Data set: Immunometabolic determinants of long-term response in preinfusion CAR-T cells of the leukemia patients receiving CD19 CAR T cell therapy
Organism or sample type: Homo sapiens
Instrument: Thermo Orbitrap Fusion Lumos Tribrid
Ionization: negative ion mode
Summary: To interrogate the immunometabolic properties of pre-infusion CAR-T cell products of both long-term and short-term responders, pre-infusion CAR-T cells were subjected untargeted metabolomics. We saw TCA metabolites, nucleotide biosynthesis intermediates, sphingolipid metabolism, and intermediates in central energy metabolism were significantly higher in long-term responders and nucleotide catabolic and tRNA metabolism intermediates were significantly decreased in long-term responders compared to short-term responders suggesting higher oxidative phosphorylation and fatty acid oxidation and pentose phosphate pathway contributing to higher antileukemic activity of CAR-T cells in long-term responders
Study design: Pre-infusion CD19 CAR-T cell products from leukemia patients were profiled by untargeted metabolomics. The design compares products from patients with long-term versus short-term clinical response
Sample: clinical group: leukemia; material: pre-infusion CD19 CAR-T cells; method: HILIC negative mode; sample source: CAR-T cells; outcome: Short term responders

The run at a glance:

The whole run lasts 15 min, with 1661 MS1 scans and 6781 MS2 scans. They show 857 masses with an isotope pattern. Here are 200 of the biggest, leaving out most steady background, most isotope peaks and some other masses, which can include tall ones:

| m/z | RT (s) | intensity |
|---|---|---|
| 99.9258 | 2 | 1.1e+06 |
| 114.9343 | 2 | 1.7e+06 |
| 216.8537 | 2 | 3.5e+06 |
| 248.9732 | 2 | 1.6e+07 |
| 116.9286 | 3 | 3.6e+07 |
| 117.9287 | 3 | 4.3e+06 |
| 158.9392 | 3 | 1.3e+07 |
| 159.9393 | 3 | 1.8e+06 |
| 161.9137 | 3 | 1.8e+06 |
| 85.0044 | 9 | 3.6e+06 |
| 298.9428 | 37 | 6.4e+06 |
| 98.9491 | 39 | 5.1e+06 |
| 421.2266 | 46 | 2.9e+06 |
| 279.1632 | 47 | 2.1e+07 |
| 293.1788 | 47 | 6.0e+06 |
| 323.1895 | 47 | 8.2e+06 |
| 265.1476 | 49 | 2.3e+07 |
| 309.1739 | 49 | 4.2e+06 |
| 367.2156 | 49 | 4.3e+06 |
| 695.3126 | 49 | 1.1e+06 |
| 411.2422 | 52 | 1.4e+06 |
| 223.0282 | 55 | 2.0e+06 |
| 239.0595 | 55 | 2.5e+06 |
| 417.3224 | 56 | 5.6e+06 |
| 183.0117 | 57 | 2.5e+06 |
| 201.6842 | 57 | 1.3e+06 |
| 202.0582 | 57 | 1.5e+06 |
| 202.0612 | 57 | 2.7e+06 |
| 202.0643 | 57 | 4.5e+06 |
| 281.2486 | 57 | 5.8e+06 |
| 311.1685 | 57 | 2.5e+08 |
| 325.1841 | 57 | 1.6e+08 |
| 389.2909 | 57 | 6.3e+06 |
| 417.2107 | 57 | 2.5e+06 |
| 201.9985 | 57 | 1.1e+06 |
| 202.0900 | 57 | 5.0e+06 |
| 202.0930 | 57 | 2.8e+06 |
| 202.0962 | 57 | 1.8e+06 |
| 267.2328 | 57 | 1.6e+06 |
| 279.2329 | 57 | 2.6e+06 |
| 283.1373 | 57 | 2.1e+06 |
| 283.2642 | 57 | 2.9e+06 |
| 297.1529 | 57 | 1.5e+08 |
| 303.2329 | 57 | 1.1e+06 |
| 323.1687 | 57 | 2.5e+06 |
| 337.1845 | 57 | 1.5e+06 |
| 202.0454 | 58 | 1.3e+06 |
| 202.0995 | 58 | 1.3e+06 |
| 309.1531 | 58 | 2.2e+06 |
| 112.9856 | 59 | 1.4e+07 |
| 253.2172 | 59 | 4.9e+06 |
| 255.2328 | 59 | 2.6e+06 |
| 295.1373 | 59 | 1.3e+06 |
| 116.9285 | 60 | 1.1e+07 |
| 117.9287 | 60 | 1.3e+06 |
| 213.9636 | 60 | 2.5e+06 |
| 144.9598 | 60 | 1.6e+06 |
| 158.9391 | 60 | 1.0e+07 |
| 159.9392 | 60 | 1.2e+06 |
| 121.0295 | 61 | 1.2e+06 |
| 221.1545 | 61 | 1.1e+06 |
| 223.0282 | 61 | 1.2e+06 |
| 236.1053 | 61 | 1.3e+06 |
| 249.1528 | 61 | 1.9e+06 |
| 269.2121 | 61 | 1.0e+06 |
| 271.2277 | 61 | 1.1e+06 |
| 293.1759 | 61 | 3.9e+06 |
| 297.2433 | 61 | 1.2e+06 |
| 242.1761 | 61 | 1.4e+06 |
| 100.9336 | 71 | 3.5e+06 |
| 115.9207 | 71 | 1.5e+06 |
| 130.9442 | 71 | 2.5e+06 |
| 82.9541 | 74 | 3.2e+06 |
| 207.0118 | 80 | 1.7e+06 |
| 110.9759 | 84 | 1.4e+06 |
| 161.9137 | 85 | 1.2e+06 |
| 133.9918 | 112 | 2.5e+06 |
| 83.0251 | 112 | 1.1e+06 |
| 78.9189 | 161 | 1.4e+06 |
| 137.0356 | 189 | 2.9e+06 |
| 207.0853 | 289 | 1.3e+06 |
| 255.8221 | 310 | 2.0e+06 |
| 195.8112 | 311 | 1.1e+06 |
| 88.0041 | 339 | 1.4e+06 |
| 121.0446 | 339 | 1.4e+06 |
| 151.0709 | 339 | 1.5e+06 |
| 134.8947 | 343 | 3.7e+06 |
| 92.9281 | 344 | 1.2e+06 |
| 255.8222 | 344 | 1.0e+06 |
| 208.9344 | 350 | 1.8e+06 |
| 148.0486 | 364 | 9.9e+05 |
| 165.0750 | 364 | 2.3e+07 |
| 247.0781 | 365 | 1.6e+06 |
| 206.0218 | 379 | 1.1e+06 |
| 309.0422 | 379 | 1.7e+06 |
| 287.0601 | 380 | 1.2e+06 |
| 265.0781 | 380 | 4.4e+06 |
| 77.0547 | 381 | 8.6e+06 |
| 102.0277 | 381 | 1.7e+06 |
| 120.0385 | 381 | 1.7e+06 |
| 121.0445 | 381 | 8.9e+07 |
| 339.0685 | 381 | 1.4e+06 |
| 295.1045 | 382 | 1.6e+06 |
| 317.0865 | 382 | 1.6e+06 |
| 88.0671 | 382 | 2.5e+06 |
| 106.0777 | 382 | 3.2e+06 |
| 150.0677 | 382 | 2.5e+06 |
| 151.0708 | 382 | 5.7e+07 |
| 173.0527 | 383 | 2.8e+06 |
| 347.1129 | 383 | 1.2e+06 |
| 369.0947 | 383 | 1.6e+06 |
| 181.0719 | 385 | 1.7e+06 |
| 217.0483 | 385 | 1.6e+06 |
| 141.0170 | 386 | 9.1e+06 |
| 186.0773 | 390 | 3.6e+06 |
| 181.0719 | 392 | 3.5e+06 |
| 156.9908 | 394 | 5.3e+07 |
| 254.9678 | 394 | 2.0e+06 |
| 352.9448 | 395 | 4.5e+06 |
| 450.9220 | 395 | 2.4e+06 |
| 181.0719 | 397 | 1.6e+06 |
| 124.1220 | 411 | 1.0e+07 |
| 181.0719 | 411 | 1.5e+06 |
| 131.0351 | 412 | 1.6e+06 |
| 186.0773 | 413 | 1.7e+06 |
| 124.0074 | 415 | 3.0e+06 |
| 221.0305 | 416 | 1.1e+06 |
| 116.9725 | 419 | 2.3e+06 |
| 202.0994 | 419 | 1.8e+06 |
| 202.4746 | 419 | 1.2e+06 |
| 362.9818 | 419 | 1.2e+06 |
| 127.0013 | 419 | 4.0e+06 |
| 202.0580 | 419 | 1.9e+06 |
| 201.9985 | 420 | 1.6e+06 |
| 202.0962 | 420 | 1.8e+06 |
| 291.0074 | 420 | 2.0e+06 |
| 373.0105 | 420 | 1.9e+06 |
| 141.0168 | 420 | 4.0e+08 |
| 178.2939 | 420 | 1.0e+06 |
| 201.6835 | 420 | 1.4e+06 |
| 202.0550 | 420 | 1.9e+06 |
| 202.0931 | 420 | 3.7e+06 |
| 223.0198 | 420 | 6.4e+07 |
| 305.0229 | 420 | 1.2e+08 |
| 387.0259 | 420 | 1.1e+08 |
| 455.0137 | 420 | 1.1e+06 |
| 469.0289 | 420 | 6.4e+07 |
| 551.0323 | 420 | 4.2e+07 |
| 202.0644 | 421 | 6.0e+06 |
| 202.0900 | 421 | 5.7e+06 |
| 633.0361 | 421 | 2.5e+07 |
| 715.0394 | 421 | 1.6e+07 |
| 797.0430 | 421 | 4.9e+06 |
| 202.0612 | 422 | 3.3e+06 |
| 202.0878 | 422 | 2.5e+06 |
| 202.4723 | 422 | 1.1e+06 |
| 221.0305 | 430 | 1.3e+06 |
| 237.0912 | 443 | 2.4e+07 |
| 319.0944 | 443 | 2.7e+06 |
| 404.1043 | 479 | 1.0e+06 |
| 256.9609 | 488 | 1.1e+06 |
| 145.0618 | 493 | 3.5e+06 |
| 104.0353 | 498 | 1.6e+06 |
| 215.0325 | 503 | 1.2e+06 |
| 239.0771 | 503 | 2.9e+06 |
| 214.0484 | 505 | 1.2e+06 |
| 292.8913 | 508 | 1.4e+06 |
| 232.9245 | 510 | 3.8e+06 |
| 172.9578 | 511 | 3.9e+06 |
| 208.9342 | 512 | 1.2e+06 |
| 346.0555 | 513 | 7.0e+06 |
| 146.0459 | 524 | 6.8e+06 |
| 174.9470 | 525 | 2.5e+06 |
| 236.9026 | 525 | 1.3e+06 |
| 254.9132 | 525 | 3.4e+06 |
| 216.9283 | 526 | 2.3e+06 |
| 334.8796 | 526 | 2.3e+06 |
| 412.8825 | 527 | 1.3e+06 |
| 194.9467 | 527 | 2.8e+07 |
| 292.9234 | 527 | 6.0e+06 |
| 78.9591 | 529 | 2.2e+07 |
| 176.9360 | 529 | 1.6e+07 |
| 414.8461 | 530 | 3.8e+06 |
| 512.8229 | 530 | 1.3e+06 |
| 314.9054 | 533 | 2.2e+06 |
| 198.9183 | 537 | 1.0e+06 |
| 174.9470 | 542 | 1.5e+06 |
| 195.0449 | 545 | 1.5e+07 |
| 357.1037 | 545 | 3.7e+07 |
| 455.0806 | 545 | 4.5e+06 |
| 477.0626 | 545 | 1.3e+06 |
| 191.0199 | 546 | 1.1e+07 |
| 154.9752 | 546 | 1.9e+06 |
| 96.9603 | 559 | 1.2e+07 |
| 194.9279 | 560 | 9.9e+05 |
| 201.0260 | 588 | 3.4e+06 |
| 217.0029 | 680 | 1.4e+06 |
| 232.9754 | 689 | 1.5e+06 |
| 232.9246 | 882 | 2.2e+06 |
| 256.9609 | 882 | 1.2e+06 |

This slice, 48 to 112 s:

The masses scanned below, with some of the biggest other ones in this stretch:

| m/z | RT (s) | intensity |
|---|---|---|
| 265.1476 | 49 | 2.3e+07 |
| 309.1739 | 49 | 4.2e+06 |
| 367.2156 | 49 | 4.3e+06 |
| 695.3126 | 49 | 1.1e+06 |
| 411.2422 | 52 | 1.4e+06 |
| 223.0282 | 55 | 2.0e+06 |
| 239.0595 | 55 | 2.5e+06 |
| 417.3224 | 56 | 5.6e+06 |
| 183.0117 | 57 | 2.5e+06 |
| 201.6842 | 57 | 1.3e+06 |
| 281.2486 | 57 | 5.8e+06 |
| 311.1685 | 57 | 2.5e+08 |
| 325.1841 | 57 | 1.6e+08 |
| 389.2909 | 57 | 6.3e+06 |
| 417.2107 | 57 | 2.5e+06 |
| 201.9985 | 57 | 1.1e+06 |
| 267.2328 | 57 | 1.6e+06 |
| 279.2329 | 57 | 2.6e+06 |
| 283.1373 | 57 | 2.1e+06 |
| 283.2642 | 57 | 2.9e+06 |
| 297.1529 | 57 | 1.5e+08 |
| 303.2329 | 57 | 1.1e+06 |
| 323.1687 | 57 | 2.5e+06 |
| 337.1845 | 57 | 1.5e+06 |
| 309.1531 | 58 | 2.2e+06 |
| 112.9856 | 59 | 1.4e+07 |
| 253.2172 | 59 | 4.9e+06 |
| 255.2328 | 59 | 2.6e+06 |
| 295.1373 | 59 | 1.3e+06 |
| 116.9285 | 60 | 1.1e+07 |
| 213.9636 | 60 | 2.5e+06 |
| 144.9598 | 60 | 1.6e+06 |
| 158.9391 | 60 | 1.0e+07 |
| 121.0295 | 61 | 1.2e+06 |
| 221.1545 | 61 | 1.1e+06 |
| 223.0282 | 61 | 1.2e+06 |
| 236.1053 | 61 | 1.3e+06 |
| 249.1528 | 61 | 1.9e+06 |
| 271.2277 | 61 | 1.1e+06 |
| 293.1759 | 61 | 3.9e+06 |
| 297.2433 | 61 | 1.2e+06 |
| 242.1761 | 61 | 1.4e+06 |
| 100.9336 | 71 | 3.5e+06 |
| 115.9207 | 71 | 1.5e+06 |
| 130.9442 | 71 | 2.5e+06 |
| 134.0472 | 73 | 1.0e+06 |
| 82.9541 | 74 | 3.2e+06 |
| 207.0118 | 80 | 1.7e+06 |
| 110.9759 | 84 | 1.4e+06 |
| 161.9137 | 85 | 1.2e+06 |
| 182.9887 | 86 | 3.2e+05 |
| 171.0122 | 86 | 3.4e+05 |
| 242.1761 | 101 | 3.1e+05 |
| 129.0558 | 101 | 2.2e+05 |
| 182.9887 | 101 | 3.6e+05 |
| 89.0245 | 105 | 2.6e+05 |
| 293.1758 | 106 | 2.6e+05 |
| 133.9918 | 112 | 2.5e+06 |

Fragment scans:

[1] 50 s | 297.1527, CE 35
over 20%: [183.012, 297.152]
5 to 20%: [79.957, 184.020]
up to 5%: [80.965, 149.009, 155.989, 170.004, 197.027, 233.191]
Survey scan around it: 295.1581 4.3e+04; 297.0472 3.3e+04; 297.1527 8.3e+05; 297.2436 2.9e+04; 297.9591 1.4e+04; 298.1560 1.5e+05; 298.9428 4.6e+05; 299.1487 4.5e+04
Likely formula C16H26O3S ([M-H]-, ion C16H25O3S-). (p = 0.99). Class: Benzene and substituted derivatives.
Structure candidates for C16H26O3S [M-H]-, most likely first: 4-decan-3-ylbenzenesulfonic acid, CCCCCCCC(CC)c1ccc(S(=O)(=O)O)cc1, p=9%; 4-decan-2-ylbenzenesulfonic acid, CCCCCCCCC(C)c1ccc(S(=O)(=O)O)cc1, p=7%; 4-decylbenzenesulfonic acid, CCCCCCCCCCc1ccc(S(=O)(=O)O)cc1, p=5%; 4-decan-5-ylbenzenesulfonic acid, CCCCCC(CCCC)c1ccc(S(=O)(=O)O)cc1, p=4%; C10-LAS, CCCCCCC(CCC)c1ccc(S(=O)(=O)O)cc1, p=4%; other, p=71%
Assigned peaks: 297.152: C16H25O3S- (precursor); 184.020: C8H8O3S-•; 183.012: C8H7O3S-; 80.965: HO3S-

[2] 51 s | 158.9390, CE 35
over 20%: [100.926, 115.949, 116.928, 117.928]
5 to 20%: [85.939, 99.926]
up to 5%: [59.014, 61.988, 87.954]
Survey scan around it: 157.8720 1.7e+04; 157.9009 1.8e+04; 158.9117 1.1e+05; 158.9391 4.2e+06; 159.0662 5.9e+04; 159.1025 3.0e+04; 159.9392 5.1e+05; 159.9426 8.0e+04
Likely inorganic or metal-containing ion. (p = 0.80)

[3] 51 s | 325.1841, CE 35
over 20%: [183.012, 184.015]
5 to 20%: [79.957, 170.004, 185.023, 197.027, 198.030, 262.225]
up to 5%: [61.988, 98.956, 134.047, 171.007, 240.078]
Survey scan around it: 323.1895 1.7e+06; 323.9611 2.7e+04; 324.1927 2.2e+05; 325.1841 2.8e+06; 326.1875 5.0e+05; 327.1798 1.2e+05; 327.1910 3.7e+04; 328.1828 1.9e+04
Likely formula C18H30O3S ([M-H]-, ion C18H29O3S-). (p = 0.97). Class: Benzene and substituted derivatives.
Structure candidates for C18H30O3S [M-H]-, most likely first: 4-dodecan-3-ylbenzenesulfonic acid, CCCCCCCCCC(CC)c1ccc(S(=O)(=O)O)cc1, p=7%; Dodecylbenzenesulfonic acid, CCCCCCCCCCCCc1ccc(S(=O)(=O)O)cc1, p=7%; 4-dodecan-2-ylbenzenesulfonic acid, CCCCCCCCCCC(C)c1ccc(S(=O)(=O)O)cc1, p=6%; other, p=80%
Assigned peaks: 197.027: C9H9O3S-; 183.012: C8H7O3S-

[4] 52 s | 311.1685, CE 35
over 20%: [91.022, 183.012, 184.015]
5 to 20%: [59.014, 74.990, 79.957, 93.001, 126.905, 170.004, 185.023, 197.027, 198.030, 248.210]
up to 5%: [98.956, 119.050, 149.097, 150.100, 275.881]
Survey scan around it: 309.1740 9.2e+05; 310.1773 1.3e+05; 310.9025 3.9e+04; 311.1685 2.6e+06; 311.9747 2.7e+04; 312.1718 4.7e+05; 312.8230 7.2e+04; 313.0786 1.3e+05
Likely formula C17H28O3S ([M-H]-, ion C17H27O3S-). (p = 0.94). Class: Benzene and substituted derivatives.
Structure candidates for C17H28O3S [M-H]-, most likely first: 4-undecan-3-ylbenzenesulfonic acid, CCCCCCCCC(CC)c1ccc(S(=O)(=O)O)cc1, p=8%; 4-undecylbenzenesulfonic acid, CCCCCCCCCCCc1ccc(S(=O)(=O)O)cc1, p=6%; C11-LAS, CCCCCCC(CCCC)c1ccc(S(=O)(=O)O)cc1, p=4%; 4-undecan-2-ylbenzenesulfonic acid, CCCCCCCCCC(C)c1ccc(S(=O)(=O)O)cc1, p=4%; 4-undecan-4-ylbenzenesulfonic acid, CCCCCCCC(CCC)c1ccc(S(=O)(=O)O)cc1 (in silico), p=3%; other, p=75%
Assigned peaks: 197.027: C9H9O3S-; 183.012: C8H7O3S-; 93.001: C2H5O2S-; 91.022: C3H7OS-; 74.990: C2H3OS-; 59.014: C2H3O2-

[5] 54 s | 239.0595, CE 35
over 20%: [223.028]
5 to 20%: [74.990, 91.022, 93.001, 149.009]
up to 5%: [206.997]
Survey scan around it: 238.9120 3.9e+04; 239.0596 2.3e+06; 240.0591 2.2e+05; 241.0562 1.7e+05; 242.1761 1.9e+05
Best formula C8H16O6S as [M-H]-; not identified further.
Assigned peaks: 223.028: C7H11O6S- (CH4 lost); 149.009: C4H5O6- (C4H10S lost); 93.001: C2H5O2S-; 91.022: C3H7OS-; 74.990: C2H3OS-

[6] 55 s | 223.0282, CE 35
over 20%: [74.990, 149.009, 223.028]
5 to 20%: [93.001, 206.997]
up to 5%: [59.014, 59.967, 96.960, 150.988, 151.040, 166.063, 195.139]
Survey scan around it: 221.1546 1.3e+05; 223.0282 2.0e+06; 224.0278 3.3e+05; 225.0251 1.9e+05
Appears at about the same time as scan 5, which has this ion among its fragments, so it may be a piece formed before the scan. Going by this scan only: Formula only (level 4): ion C7H11O6S-; adduct uncertain.
Assigned peaks: 223.028: C7H11O6S- (precursor); 206.997: C6H7O6S- (CH4 lost); 149.009: C4H5O6- (C3H6S lost); 96.960: HO4S-; 93.001: C2H5O2S-; 74.990: C2H3OS-

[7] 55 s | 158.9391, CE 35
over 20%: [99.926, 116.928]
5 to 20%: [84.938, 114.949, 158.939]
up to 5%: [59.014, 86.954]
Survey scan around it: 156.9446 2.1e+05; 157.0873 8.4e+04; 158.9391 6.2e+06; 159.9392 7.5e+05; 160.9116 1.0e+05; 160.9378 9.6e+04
Likely inorganic or metal-containing ion. (p = 0.80)

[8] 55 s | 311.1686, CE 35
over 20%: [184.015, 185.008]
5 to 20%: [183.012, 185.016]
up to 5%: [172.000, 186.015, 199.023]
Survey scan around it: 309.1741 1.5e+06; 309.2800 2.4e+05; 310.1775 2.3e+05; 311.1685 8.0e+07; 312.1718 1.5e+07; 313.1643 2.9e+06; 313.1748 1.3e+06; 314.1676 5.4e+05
Ion formula C17H27O3S-; adduct and structure open. This scan alone may not settle the call. Some main peaks are unassigned, so the spectrum may be mixed.

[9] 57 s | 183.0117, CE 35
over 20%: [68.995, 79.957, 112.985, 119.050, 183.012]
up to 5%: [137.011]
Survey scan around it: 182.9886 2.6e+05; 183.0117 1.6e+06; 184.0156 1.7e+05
Comes out with scan 1, whose fragments include this mass, so it may be a piece formed before the scan. Without that clue: Ion formula C8H7O3S-; adduct and structure open. May be an in-source fragment. (p = 0.97).
Assigned peaks: 183.012: C8H7O3S- (precursor); 119.050: C8H7O- (O2S lost)

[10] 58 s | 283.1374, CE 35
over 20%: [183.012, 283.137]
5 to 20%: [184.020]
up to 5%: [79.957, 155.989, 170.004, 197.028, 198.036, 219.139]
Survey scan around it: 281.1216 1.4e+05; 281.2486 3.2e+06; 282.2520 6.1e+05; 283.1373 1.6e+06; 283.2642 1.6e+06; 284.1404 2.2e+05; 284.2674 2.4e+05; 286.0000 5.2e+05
Likely formula C15H24O3S ([M-H]-, ion C15H23O3S-). (p = 0.98). Class: Benzene and substituted derivatives.
Structure candidates for C15H24O3S [M-H]-, most likely first: 4-nonan-2-ylbenzenesulfonic acid, CCCCCCCC(C)c1ccc(S(=O)(=O)O)cc1, p=10%; 4-(4,6-dimethylheptan-2-yl)benzenesulfonic acid, CC(C)CC(C)CC(C)c1ccc(S(=O)(=O)O)cc1, p=4%; other, p=86%
Assigned peaks: 283.137: C15H23O3S- (precursor); 197.028: C9H9O3S- (C6H14 lost); 184.020: C8H8O3S-•; 183.012: C8H7O3S-

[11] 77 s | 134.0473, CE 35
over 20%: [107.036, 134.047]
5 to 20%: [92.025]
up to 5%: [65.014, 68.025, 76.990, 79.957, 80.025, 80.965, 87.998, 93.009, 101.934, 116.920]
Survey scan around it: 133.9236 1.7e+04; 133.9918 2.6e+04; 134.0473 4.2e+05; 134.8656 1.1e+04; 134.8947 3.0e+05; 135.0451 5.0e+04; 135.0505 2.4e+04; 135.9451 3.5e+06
C5H5N5, seen as [M-H]-. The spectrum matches Adenine, Nc1ncnc2[nH]cnc12 (MSI level 2). (Organoheterocyclic compounds > Imidazopyrimidines).
Assigned peaks: 134.047: C5H4N5- (precursor); 107.036: C4H3N4- (HCN lost); 92.025: C4H2N3- (CH2N2 lost); 80.025: C3H2N3- (C2H2N2 lost); 65.014: C3HN2- (C2H3N3 lost)

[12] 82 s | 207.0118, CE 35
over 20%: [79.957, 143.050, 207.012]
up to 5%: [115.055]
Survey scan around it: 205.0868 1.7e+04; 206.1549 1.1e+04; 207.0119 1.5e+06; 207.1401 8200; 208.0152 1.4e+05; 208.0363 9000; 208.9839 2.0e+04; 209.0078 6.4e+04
Likely formula C10H8O3S ([M-H]-, ion C10H7O3S-). (p = 1.00).
Assigned peaks: 207.012: C10H7O3S- (precursor); 143.050: C10H7O- (O2S lost)

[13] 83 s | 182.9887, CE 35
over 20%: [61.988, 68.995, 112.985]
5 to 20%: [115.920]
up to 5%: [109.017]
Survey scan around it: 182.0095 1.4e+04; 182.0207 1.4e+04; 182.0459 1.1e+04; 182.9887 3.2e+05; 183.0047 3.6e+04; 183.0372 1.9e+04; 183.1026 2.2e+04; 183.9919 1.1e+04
Ion formula C3HF6O2-; adduct and structure open. (p = 0.99). Class: Organooxygen compounds.
Assigned peaks: 112.985: C2F3O2- (CHF3 lost); 68.995: CF3-

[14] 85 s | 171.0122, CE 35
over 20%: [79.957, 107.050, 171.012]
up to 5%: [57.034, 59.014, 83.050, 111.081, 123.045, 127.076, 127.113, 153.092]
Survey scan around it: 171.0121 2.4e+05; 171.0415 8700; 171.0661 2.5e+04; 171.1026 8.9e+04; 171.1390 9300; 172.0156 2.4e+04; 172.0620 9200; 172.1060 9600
Ion formula C7H7O3S-; adduct and structure open. (p = 1.00). Class: Benzene and substituted derivatives.
Assigned peaks: 171.012: C7H7O3S- (precursor); 107.050: C7H7O- (O2S lost); 59.014: C2H3O2-

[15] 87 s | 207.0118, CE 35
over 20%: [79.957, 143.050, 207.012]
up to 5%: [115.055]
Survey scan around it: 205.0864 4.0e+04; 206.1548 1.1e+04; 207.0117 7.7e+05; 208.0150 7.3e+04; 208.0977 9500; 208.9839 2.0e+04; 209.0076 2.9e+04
Likely formula C10H8O3S ([M-H]-, ion C10H7O3S-). (p = 1.00).
Assigned peaks: 207.012: C10H7O3S- (precursor); 143.050: C10H7O- (O2S lost)

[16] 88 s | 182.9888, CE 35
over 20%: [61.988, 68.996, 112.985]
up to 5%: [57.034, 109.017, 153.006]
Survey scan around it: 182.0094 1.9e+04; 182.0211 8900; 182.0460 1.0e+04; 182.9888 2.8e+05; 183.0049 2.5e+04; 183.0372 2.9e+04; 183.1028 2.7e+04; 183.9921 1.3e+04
Ion formula C3HF6O2-; adduct and structure open. (p = 0.99). Class: Organooxygen compounds.
Assigned peaks: 112.985: C2F3O2- (CHF3 lost); 68.996: CF3-

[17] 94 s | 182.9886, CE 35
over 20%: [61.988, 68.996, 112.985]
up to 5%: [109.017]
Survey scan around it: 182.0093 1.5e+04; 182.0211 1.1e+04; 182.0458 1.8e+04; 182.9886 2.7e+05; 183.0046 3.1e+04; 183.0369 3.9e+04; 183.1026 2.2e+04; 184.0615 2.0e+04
Ion formula C3HF6O2-; adduct and structure open. (p = 0.99). Class: Organooxygen compounds.
Assigned peaks: 112.985: C2F3O2- (CHF3 lost); 68.996: CF3-

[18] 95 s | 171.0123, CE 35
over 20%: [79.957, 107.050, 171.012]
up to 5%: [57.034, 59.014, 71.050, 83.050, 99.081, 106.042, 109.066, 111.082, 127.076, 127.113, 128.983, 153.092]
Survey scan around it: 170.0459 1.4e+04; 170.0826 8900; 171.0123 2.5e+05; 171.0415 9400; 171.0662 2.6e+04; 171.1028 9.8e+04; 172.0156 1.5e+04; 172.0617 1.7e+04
Ion formula C7H7O3S-; adduct and structure open. (p = 1.00). Class: Benzene and substituted derivatives.
Assigned peaks: 171.012: C7H7O3S- (precursor); 107.050: C7H7O- (O2S lost); 83.050: C5H7O- (C2O2S lost); 59.014: C2H3O2-

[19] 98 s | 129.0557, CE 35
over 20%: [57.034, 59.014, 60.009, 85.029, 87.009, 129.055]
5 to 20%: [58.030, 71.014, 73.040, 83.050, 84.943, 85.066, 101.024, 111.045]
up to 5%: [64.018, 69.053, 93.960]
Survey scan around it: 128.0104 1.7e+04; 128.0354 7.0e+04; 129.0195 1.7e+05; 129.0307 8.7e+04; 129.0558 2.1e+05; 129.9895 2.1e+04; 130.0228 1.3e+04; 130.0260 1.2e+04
Ion formula C6H9O3-; adduct and structure open. (p = 1.00).
Assigned peaks: 129.055: C6H9O3- (precursor); 111.045: C6H7O2- (H2O lost); 101.024: C4H5O3- (C2H4 lost); 87.009: C3H3O3- (C3H6 lost); 85.066: C5H9O- (CO2 lost); 85.029: C4H5O2- (C2H4O lost); 83.050: C5H7O- (CH2O2 lost); 71.014: C3H3O2- (C3H6O lost); 59.014: C2H3O2- (C4H6O lost); 57.034: C3H5O- (C3H4O2 lost)

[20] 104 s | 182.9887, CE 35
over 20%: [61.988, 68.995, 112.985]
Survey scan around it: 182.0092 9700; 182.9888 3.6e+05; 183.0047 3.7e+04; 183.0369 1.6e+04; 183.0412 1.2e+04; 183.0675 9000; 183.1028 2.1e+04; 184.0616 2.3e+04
Ion formula C3HF6O2-; adduct and structure open. (p = 0.99). Class: Organooxygen compounds.
Assigned peaks: 112.985: C2F3O2- (CHF3 lost); 68.995: CF3-

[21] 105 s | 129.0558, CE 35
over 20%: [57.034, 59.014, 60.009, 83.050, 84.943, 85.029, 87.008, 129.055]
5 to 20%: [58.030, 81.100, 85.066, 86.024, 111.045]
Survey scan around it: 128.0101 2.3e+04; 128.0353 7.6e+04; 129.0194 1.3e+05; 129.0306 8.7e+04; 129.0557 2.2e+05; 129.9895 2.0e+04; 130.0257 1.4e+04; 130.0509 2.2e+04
Ion formula C6H9O3-; adduct and structure open. (p = 1.00).
Assigned peaks: 129.055: C6H9O3- (precursor); 111.045: C6H7O2- (H2O lost); 87.008: C3H3O3- (C3H6 lost); 85.066: C5H9O- (CO2 lost); 85.029: C4H5O2- (C2H4O lost); 83.050: C5H7O- (CH2O2 lost); 59.014: C2H3O2- (C4H6O lost); 57.034: C3H5O- (C3H4O2 lost)

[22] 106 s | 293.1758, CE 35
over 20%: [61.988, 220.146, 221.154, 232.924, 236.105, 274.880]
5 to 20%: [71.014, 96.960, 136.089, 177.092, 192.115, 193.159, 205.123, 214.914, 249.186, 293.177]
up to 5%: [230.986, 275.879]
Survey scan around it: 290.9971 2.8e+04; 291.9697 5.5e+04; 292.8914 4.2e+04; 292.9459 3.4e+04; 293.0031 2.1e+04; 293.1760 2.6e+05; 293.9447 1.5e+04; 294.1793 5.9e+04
Ion formula C17H25O4-; adduct and structure open. (p = 1.00). Class: Prenol lipids.
Assigned peaks: 293.177: C17H25O4- (precursor); 249.186: C16H25O2- (CO2 lost); 236.105: C13H16O4-•; 221.154: C14H21O2- (C3H4O2 lost); 220.146: C14H20O2-•; 205.123: C13H17O2- (C4H8O2 lost); 193.159: C13H21O-; 192.115: C12H16O2-•; 177.092: C11H13O2-; 71.014: C3H3O2-

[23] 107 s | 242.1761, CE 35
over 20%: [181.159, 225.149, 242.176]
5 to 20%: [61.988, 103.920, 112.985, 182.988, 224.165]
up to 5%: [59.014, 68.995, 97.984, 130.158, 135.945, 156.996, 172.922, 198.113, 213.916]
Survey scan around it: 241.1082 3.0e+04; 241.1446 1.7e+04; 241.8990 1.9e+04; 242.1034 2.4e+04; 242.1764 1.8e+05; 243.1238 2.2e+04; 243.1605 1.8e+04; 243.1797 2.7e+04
Ion formula C13H24NO3-; adduct and structure open. (p = 1.00). Class: Fatty Acyls.
Assigned peaks: 242.176: C13H24NO3- (precursor); 225.149: C13H21O3- (NH3 lost); 224.165: C13H22NO2- (H2O lost); 198.113: C10H16NO3- (C3H8 lost); 181.159: C12H21O- (CH3NO2 lost); 59.014: C2H3O2-

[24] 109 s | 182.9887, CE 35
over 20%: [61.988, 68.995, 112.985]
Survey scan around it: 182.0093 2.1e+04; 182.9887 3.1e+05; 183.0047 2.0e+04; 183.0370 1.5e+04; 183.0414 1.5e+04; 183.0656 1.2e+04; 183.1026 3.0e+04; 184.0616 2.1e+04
Ion formula C3HF6O2-; adduct and structure open. (p = 0.99). Class: Organooxygen compounds.
Assigned peaks: 112.985: C2F3O2- (CHF3 lost); 68.995: CF3-

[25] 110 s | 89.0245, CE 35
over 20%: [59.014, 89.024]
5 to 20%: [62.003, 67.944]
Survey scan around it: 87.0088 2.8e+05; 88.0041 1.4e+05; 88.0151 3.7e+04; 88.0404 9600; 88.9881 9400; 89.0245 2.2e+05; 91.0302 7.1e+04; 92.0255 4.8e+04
Likely formula C3H6O3 ([M-H]-, ion C3H5O3-). (p = 0.93).
Structure candidates for C3H6O3 [M-H]-, most likely first: 3-hydroxypropionic acid, O=C(O)CCO, p=37%; 3-(hydroxymethyl)oxiran-2-ol, OCC1OC1O, p=10%; Methoxyacetic acid, COCC(=O)O, p=10%; other, p=43%
Assigned peaks: 89.024: C3H5O3- (precursor); 59.014: C2H3O2- (CH2O lost)

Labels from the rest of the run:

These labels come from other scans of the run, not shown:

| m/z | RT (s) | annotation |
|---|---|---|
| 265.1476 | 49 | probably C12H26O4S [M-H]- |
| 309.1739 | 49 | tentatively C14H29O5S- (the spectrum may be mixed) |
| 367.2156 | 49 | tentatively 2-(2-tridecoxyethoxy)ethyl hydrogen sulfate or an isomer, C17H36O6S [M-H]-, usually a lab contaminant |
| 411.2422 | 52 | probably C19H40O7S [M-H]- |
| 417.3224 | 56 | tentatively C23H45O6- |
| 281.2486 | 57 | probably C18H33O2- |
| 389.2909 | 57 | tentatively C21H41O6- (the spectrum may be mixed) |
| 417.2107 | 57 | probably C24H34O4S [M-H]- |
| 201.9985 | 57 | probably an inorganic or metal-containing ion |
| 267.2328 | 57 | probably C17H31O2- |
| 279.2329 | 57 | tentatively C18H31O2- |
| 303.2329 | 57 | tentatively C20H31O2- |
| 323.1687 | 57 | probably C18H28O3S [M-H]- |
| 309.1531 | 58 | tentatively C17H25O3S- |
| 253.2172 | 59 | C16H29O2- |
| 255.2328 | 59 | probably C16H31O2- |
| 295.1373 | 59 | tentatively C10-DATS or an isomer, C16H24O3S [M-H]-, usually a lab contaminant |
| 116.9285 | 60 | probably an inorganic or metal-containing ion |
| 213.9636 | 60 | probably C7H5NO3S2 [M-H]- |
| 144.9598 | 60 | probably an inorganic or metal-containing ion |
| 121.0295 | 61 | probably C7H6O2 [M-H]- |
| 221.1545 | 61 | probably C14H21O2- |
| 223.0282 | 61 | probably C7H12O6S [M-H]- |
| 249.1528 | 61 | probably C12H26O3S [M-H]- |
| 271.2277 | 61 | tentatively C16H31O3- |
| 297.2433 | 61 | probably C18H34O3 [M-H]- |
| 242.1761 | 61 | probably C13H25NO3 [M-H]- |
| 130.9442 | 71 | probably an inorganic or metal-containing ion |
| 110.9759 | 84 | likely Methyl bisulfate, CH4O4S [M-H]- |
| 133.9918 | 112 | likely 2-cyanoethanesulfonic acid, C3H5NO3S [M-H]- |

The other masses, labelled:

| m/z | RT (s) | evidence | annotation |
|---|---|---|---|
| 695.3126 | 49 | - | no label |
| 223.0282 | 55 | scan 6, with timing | C7H11O6S-, probably an in-source fragment of the molecule that gives 239.0595 (C8H16O6S) |
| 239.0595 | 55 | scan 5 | probably C8H16O6S [M-H]- |
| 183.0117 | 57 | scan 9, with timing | C8H7O3S-, probably an in-source fragment of the molecule that gives 311.1685 (C17H28O3S) |
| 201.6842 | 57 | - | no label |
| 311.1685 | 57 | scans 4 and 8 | probably C17H28O3S [M-H]- |
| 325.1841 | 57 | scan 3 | probably C18H30O3S [M-H]- |
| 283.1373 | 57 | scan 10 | probably C15H24O3S [M-H]- |
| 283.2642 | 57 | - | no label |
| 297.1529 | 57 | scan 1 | probably C16H26O3S [M-H]- |
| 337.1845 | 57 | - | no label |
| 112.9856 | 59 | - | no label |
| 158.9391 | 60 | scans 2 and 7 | probably an inorganic or metal-containing ion |
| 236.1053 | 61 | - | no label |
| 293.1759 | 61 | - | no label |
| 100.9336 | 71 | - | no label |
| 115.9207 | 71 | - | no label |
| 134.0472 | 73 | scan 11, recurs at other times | putatively Adenine, C5H5N5 [M-H]- (perhaps background, or a peak's tail) |
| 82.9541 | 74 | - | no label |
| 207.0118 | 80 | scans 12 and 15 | probably C10H8O3S [M-H]- |
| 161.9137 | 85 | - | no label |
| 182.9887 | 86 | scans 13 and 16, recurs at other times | C3HF6O2- (perhaps background, or a peak's tail) |
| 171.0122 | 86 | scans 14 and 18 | C7H7O3S- |
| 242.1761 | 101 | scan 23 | C13H24NO3- |
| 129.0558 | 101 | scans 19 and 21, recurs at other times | C6H9O3- (perhaps background, or a peak's tail) |
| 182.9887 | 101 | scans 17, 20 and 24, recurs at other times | C3HF6O2- (perhaps background, or a peak's tail) |
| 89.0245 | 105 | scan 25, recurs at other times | probably C3H6O3 [M-H]- (perhaps background, or a peak's tail) |
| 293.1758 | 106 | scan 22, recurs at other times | C17H25O4- (perhaps background, or a peak's tail) |

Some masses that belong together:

- At 55 s, 2 masses probably come from one molecule, C8H16O6S: 239.0595 [M-H]- and 223.0282 fragment.
- At 57 s, 2 masses probably come from one molecule, C17H28O3S: 311.1685 [M-H]- and 183.0117 fragment.